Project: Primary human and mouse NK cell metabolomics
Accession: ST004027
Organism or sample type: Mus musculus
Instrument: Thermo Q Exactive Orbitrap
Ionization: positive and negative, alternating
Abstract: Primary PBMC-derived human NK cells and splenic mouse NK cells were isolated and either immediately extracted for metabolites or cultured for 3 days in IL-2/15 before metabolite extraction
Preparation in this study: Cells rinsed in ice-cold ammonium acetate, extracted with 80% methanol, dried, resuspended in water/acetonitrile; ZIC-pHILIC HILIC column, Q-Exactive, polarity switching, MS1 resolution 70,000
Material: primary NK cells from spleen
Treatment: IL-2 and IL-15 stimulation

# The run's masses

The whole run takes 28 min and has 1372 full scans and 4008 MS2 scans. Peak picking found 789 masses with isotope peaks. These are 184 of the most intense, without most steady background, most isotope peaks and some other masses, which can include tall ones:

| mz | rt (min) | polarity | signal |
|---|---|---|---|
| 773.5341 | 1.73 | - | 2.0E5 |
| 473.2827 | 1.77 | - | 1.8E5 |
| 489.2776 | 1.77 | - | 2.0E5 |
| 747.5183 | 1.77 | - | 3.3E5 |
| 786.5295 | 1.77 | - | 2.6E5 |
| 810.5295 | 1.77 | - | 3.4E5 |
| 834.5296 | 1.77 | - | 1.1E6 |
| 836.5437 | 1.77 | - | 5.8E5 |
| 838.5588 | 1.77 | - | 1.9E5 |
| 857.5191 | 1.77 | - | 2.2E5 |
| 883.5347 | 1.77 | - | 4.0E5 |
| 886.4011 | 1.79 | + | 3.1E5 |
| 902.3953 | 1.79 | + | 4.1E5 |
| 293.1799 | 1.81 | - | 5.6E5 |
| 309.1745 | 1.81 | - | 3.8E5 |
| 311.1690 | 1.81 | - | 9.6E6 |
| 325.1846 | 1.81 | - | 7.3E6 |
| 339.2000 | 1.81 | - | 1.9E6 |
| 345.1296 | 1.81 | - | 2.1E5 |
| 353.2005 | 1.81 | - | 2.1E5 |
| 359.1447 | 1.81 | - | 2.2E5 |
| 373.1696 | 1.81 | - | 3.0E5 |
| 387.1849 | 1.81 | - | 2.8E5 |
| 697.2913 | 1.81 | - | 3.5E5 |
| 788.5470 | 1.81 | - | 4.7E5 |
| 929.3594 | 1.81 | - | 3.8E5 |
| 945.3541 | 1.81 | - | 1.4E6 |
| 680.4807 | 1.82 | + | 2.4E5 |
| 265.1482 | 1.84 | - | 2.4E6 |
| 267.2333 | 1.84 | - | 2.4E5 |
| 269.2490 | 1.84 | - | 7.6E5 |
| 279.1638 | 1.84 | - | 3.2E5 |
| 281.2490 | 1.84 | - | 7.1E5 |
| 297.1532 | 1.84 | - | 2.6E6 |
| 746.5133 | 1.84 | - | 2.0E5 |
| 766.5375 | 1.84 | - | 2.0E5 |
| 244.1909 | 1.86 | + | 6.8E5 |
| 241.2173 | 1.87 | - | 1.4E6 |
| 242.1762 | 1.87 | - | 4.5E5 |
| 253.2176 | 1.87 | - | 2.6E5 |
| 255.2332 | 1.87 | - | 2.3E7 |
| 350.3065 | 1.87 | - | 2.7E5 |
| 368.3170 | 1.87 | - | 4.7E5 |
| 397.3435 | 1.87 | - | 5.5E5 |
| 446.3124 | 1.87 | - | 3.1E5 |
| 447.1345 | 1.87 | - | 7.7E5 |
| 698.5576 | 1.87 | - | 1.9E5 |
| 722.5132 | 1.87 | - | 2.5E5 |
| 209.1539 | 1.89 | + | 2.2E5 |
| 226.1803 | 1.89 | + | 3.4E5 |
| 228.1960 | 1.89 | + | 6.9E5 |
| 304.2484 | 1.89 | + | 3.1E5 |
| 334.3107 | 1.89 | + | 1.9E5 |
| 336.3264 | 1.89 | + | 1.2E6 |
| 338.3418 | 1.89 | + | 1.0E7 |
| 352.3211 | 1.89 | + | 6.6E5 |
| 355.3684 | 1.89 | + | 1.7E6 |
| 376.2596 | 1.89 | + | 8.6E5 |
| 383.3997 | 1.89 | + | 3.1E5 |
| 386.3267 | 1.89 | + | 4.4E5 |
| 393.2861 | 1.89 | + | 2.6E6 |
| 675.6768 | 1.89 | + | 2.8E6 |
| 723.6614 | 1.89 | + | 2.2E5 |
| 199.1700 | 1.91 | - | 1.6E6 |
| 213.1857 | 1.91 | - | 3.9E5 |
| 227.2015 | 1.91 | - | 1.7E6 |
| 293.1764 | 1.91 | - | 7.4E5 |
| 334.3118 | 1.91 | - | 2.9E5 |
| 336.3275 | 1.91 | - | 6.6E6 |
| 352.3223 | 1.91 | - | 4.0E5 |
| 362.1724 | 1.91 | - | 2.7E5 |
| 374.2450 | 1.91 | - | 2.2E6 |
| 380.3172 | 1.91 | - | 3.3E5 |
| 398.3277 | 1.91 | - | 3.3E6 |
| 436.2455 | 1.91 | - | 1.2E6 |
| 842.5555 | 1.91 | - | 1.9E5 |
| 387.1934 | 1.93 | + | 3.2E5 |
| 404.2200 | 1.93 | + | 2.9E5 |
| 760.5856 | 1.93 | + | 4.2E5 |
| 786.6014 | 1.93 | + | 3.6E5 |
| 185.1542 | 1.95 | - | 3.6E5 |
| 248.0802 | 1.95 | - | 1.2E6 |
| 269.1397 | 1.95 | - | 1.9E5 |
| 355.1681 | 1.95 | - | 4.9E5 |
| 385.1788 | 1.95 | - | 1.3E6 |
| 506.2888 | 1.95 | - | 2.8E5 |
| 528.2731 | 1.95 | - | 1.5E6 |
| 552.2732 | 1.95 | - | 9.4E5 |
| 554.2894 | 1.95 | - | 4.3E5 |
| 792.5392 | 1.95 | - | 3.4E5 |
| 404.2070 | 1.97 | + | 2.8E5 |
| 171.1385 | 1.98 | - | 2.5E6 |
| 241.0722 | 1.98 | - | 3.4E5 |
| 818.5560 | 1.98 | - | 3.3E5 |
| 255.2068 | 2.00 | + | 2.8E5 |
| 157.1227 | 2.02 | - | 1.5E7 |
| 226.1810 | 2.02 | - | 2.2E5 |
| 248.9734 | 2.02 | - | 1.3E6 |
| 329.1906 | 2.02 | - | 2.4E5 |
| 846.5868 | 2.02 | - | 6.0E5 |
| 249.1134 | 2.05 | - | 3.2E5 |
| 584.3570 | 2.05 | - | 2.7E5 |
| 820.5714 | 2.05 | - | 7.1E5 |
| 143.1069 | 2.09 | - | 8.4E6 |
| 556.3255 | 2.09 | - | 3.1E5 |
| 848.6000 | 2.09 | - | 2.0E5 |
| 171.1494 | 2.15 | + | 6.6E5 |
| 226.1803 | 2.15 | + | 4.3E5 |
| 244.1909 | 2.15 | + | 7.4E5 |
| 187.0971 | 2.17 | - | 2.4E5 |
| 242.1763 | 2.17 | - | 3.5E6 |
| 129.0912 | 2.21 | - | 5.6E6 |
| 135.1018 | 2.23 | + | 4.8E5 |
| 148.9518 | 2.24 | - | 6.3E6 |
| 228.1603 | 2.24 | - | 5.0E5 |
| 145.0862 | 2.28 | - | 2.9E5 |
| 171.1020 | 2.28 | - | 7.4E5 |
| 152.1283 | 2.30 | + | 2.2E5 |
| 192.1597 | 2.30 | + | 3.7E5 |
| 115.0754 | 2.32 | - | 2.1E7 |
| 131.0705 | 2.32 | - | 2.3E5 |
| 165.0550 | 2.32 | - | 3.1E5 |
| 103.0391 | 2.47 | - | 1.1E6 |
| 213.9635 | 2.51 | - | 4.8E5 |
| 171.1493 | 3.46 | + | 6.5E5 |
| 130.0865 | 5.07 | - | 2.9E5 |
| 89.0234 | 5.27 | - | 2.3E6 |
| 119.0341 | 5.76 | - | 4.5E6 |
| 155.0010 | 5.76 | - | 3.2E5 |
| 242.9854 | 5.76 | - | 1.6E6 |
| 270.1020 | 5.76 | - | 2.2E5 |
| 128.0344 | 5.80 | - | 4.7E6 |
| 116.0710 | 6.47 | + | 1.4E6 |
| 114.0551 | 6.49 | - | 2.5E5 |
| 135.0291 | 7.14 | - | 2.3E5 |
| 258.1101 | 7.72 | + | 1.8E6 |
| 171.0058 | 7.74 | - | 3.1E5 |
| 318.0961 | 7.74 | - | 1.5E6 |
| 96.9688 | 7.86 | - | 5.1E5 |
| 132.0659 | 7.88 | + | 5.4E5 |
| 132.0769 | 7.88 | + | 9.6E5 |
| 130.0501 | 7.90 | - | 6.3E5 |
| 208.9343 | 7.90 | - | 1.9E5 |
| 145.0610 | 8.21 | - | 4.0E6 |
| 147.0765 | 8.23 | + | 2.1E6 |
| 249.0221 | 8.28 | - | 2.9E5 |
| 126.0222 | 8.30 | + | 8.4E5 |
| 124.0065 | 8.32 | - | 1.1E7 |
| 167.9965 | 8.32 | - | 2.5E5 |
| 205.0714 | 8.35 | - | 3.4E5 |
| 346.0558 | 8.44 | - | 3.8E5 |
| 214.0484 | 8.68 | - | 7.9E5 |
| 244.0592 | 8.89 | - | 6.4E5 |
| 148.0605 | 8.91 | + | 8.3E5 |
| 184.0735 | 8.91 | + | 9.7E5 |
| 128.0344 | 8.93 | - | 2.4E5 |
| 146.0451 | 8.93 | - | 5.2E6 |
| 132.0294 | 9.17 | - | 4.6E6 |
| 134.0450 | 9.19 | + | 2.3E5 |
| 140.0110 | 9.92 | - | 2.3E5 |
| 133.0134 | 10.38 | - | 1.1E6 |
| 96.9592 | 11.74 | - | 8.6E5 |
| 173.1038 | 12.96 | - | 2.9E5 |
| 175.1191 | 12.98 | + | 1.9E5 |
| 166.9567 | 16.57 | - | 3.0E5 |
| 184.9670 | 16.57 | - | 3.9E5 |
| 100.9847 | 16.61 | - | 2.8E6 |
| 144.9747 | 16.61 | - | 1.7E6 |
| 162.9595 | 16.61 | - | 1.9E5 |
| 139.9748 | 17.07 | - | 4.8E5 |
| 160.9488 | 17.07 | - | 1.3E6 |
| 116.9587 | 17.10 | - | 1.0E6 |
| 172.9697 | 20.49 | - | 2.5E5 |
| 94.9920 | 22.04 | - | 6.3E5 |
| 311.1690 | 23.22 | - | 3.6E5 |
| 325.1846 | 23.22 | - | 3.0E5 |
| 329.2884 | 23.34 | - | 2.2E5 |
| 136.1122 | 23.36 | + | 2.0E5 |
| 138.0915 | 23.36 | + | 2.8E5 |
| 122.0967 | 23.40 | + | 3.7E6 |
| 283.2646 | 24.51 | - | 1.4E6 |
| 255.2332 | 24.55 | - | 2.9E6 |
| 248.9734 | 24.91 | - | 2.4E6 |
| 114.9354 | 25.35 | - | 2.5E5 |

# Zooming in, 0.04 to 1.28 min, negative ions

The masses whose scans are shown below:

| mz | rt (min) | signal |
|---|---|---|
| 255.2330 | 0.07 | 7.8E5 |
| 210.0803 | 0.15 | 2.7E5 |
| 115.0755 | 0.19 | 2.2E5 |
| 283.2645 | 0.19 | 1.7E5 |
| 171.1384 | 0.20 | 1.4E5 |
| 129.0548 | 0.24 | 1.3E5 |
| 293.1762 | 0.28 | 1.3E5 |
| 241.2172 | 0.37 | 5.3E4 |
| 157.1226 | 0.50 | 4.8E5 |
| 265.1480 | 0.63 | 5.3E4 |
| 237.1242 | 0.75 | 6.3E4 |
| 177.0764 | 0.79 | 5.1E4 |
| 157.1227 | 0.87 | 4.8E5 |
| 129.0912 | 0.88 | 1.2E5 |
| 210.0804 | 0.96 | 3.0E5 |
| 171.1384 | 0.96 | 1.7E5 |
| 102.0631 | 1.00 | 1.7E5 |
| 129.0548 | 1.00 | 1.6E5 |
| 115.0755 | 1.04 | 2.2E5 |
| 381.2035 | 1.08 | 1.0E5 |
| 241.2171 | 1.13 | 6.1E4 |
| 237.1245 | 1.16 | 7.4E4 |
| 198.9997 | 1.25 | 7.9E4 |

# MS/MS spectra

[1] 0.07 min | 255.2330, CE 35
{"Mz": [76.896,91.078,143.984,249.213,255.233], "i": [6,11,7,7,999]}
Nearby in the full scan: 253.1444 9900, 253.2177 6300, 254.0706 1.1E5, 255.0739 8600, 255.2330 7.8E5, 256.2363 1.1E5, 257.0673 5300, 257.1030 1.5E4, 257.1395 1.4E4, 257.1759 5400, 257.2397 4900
Tentative composition C16H31O2-.

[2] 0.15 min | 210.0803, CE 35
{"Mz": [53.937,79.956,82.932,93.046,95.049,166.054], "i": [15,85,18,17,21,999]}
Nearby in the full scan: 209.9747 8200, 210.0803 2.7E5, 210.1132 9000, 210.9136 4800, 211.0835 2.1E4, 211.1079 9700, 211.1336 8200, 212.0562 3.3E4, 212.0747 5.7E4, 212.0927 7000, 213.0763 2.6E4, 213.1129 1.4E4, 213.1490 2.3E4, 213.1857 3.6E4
Tentative formulas, best first: C7H16NO4S- 0.75. The first would be C7H17NO4S as [M-H]-.

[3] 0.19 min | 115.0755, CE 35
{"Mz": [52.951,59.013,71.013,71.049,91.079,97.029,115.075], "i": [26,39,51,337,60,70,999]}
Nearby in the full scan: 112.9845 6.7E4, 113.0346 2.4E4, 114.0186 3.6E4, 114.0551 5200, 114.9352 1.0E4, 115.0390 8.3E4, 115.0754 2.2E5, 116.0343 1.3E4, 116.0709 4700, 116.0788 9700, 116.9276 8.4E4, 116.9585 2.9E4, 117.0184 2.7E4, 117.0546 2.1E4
Losses from the precursor: C4H8 to 59.013. Tentative formulas, best first: C6H11O2- 0.67. The first would be C6H12O2 as [M-H]-. Under C6H11O2-: fragment formulas: 71.049 C4H7O-, 71.013 C3H3O2-, 59.013 C2H3O2-.

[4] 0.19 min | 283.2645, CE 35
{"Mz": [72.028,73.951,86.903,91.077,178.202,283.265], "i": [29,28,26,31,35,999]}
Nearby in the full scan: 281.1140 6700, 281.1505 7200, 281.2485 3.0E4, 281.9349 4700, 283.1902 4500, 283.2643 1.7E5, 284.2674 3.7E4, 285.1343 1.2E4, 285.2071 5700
Tentative composition C18H35O2-.

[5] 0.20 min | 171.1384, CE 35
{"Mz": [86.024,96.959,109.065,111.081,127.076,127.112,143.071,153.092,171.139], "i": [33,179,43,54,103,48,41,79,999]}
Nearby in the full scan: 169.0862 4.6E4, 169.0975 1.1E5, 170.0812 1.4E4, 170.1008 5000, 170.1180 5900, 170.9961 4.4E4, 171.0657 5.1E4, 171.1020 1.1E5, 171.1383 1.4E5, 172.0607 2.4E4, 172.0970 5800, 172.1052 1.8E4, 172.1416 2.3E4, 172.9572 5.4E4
Tentative composition C10H19O2-. The spectrum may be mixed.

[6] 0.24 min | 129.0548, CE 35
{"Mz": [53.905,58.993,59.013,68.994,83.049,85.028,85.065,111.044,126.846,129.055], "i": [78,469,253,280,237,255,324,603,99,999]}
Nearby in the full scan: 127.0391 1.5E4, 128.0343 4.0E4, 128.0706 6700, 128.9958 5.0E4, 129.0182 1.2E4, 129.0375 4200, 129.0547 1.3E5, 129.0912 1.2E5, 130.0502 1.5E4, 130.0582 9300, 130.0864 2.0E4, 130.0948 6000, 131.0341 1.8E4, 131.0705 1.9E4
Tentative composition C6H9O3-. The spectrum may be mixed.
Peak assignments:
59.013 C2H3O2- loss of C4H6O
83.049 C5H7O- loss of CH2O2
85.028 C4H5O2- loss of C2H4O
85.065 C5H9O- loss of CO2
111.044 C6H7O2- loss of H2O
129.055 C6H9O3- precursor

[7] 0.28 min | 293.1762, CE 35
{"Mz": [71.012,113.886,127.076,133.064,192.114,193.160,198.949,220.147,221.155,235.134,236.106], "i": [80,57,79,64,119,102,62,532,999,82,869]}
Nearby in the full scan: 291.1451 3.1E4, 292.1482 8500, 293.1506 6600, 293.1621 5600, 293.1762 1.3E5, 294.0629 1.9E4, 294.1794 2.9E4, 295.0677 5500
Tentatively CC(C)(C)C1=CC(O)(CCC(=O)O)C=C(C(C)(C)C)C1=O or a related isomer (C17H26O4, [M-H]-).
Chance of each structure for C17H26O4 [M-H]-:
0.34 CC(C)(C)C1=CC(O)(CCC(=O)O)C=C(C(C)(C)C)C1=O
0.10 2-(3,5-ditert-butyl-4-hydroxyphenoxy)propanoic acid, CC(Oc1cc(C(C)(C)C)c(O)c(C(C)(C)C)c1)C(=O)O
0.56 something else
Peak assignments:
71.012 C3H3O2-
127.076 C7H11O2-
193.160 C13H21O-
221.155 C14H21O2- loss of C3H4O2
235.134 C14H19O3- loss of C3H6O

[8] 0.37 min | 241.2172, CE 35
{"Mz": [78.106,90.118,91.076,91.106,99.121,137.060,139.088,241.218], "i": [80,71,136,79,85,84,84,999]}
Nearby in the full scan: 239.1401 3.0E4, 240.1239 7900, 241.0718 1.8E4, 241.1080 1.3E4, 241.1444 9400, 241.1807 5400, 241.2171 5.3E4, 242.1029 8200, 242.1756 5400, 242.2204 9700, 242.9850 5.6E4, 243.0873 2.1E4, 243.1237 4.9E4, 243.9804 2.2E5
Tentative composition C15H29O2-.

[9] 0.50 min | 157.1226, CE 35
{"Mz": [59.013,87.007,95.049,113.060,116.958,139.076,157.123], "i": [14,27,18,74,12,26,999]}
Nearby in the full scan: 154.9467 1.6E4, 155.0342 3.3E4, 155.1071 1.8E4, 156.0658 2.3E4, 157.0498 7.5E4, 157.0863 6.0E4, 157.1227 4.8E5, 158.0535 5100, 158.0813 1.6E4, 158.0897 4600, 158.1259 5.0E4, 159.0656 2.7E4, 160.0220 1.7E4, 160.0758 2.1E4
Low-mass fragments fit 59.013 C2H3O2-.

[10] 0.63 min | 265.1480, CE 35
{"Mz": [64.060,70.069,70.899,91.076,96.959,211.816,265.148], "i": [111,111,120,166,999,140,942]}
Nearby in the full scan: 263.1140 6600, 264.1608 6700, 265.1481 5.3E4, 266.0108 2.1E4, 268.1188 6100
Tentatively Dodecyl sulfate, CCCCCCCCCCCCOS(=O)(=O)O or a related isomer (C12H26O4S, [M-H]-).
Peak assignments:
91.076 C4H11O2-
96.959 HO4S-
265.148 C12H25O4S- precursor

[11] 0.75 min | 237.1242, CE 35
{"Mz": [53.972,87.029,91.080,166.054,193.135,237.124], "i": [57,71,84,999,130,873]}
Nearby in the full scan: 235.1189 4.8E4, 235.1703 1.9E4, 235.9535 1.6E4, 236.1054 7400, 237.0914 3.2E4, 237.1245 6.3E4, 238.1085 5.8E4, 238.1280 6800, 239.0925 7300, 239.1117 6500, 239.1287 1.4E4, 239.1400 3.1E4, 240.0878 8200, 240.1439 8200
Losses from the precursor: CO2 to 193.135. Tentative formulas, best first: C12H17N2O3- 0.61. The first would be C12H18N2O3 as [M-H]-.

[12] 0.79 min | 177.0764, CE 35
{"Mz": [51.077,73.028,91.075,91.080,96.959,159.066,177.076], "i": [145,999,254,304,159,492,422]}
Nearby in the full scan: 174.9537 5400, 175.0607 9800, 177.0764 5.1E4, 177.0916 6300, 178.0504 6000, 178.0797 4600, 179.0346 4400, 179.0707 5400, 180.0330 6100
Losses from the precursor: H2O to 159.066, C3H2O3 to 91.075. Low-mass fragments fit 91.075 C4H11O2-, 73.028 C3H5O2-.

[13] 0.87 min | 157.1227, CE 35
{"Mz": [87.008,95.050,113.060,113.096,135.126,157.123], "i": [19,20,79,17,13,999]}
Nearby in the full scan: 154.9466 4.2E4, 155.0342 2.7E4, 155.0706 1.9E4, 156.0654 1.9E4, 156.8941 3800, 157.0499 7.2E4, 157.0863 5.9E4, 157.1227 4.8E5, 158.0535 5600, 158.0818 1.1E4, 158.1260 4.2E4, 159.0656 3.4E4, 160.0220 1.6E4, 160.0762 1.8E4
Tentative formulas, best first: C9H17O2- 0.67. The first would be C9H18O2 as [M-H]-. Under C9H17O2-: fragments: 113.096 C7H13O-, 113.060 C6H9O2-, 95.050 C6H7O-.

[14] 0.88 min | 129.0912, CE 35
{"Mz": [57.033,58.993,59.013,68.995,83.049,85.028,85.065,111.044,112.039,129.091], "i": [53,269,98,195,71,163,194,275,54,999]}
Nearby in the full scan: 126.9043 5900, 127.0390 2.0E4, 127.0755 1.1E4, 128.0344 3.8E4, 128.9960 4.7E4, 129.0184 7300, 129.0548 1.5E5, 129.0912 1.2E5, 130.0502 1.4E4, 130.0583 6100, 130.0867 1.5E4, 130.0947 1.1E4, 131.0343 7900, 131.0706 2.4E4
Low-mass fragments fit 59.013 C2H3O2-, 57.033 C3H5O-. The spectrum may be mixed.

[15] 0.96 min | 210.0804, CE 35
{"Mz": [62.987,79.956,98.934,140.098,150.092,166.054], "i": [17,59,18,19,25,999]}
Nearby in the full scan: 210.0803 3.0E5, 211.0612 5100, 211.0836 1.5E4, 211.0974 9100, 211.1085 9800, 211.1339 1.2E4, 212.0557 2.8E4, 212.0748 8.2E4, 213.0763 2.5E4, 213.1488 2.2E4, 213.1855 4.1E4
Tentative formulas, best first: C7H16NO4S- 0.63. The first would be C7H17NO4S as [M-H]-.

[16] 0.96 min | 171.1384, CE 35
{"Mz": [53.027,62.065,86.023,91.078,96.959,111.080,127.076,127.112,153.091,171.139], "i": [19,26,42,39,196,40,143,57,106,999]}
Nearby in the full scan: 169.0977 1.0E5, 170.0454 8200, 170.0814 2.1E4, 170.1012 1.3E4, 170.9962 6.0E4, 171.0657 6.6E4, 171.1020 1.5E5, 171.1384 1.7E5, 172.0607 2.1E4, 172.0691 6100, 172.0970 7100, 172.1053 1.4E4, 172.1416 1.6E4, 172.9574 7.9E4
Tentative composition C10H19O2-. The spectrum may be mixed.

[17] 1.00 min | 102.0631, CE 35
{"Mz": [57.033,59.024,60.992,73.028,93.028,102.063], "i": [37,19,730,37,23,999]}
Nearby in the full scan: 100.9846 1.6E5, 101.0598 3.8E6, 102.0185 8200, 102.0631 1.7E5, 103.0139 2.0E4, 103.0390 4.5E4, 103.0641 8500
No confident match or formula.

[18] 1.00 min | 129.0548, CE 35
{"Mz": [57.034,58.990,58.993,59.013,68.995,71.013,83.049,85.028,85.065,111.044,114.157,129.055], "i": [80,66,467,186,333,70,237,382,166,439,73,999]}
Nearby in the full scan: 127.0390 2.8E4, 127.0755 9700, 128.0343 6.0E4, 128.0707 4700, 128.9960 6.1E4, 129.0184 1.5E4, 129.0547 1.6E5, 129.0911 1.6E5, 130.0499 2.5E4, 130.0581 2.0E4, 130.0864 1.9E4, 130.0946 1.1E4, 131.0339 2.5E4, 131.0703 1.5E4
Tentative composition C6H9O3-. The spectrum may be mixed.
Peak assignments:
57.034 C3H5O- loss of C3H4O2
59.013 C2H3O2- loss of C4H6O
71.013 C3H3O2- loss of C3H6O
83.049 C5H7O- loss of CH2O2
85.028 C4H5O2- loss of C2H4O
85.065 C5H9O- loss of CO2
111.044 C6H7O2- loss of H2O
129.055 C6H9O3- precursor

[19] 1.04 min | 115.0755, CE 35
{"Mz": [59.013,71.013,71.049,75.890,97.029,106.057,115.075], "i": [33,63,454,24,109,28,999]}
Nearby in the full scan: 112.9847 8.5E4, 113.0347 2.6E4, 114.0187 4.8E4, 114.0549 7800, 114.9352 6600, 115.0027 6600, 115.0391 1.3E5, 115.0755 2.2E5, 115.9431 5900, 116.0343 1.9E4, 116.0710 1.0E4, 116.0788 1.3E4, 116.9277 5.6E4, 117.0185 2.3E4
Tentative formulas, best first: C6H11O2- 0.63. The first would be C6H12O2 as [M-H]-. Under C6H11O2-: fragments: 71.049 C4H7O-, 71.013 C3H3O2-, 59.013 C2H3O2-.

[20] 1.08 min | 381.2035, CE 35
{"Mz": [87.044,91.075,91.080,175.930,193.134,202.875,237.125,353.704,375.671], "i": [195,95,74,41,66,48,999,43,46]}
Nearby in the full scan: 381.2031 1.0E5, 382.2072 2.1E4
Low-mass fragments fit 91.075 C4H11O2-, 87.044 C4H7O2-. Tentative formulas, best first: C19H29N2O6- 0.38.

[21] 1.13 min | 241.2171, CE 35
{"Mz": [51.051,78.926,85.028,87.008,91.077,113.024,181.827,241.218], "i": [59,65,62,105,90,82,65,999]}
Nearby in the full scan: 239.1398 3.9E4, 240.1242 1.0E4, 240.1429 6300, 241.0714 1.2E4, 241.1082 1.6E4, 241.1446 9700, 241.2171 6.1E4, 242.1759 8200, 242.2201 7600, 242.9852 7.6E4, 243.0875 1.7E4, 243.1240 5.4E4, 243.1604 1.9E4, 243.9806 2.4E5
Tentative composition C15H29O2-.

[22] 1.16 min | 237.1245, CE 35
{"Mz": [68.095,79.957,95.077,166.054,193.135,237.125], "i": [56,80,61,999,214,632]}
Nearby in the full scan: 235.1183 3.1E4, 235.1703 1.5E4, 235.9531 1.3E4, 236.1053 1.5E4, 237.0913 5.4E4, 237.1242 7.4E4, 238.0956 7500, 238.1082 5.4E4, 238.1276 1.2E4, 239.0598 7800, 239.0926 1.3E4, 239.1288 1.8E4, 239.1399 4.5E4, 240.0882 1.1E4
Losses from the precursor: CO2 to 193.135. Tentative formulas, best first: C12H17N2O3- 0.59. The first would be C12H18N2O3 as [M-H]-.

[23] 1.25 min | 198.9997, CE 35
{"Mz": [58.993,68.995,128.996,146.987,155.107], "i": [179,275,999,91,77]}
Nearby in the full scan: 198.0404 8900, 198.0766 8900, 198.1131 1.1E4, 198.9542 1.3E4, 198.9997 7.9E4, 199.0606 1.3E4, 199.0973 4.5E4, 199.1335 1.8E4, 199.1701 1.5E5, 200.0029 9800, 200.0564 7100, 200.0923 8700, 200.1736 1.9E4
Tentative formulas, best first: C4H8O7P- 0.10. The spectrum may be mixed.

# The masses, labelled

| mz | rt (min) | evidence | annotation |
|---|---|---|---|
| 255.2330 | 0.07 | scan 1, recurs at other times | tentatively C16H31O2- (perhaps background, or a peak's tail) |
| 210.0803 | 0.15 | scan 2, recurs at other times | unknown (perhaps background, or a peak's tail) |
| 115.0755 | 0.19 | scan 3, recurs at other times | unknown (perhaps background, or a peak's tail) |
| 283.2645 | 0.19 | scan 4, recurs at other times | tentatively C18H35O2- (perhaps background, or a peak's tail) |
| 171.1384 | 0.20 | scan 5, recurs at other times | tentatively C10H19O2- (the spectrum may be mixed) (perhaps background, or a peak's tail) |
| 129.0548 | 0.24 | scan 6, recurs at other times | tentatively C6H9O3- (the spectrum may be mixed) (perhaps background, or a peak's tail) |
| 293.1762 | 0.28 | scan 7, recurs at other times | tentatively CC(C)(C)C1=CC(O)(CCC(=O)O)C=C(C(C)(C)C)C1=O or an isomer, C17H26O4 [M-H]-, usually a lab contaminant (perhaps background, or a peak's tail) |
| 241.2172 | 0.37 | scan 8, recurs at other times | tentatively C15H29O2- (perhaps background, or a peak's tail) |
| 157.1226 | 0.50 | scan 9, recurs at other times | unknown (perhaps background, or a peak's tail) |
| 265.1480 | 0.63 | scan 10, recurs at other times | tentatively Dodecyl sulfate or an isomer, C12H26O4S [M-H]-, usually a lab contaminant (perhaps background, or a peak's tail) |
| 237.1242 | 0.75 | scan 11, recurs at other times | unknown (perhaps background, or a peak's tail) |
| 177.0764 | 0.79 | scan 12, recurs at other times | unknown (perhaps background, or a peak's tail) |
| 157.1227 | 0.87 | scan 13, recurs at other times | unknown (perhaps background, or a peak's tail) |
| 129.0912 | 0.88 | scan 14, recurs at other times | unknown (perhaps background, or a peak's tail) |
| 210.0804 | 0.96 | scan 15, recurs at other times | unknown (perhaps background, or a peak's tail) |
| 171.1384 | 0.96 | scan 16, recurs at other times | tentatively C10H19O2- (the spectrum may be mixed) (perhaps background, or a peak's tail) |
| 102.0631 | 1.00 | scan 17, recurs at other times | unknown (perhaps background, or a peak's tail) |
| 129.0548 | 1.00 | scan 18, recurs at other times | tentatively C6H9O3- (the spectrum may be mixed) (perhaps background, or a peak's tail) |
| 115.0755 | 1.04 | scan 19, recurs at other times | unknown (perhaps background, or a peak's tail) |
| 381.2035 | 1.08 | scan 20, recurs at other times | unknown (perhaps background, or a peak's tail) |
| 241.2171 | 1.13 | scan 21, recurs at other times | tentatively C15H29O2- (perhaps background, or a peak's tail) |
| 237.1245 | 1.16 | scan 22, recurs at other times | unknown (perhaps background, or a peak's tail) |
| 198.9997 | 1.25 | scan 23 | unknown |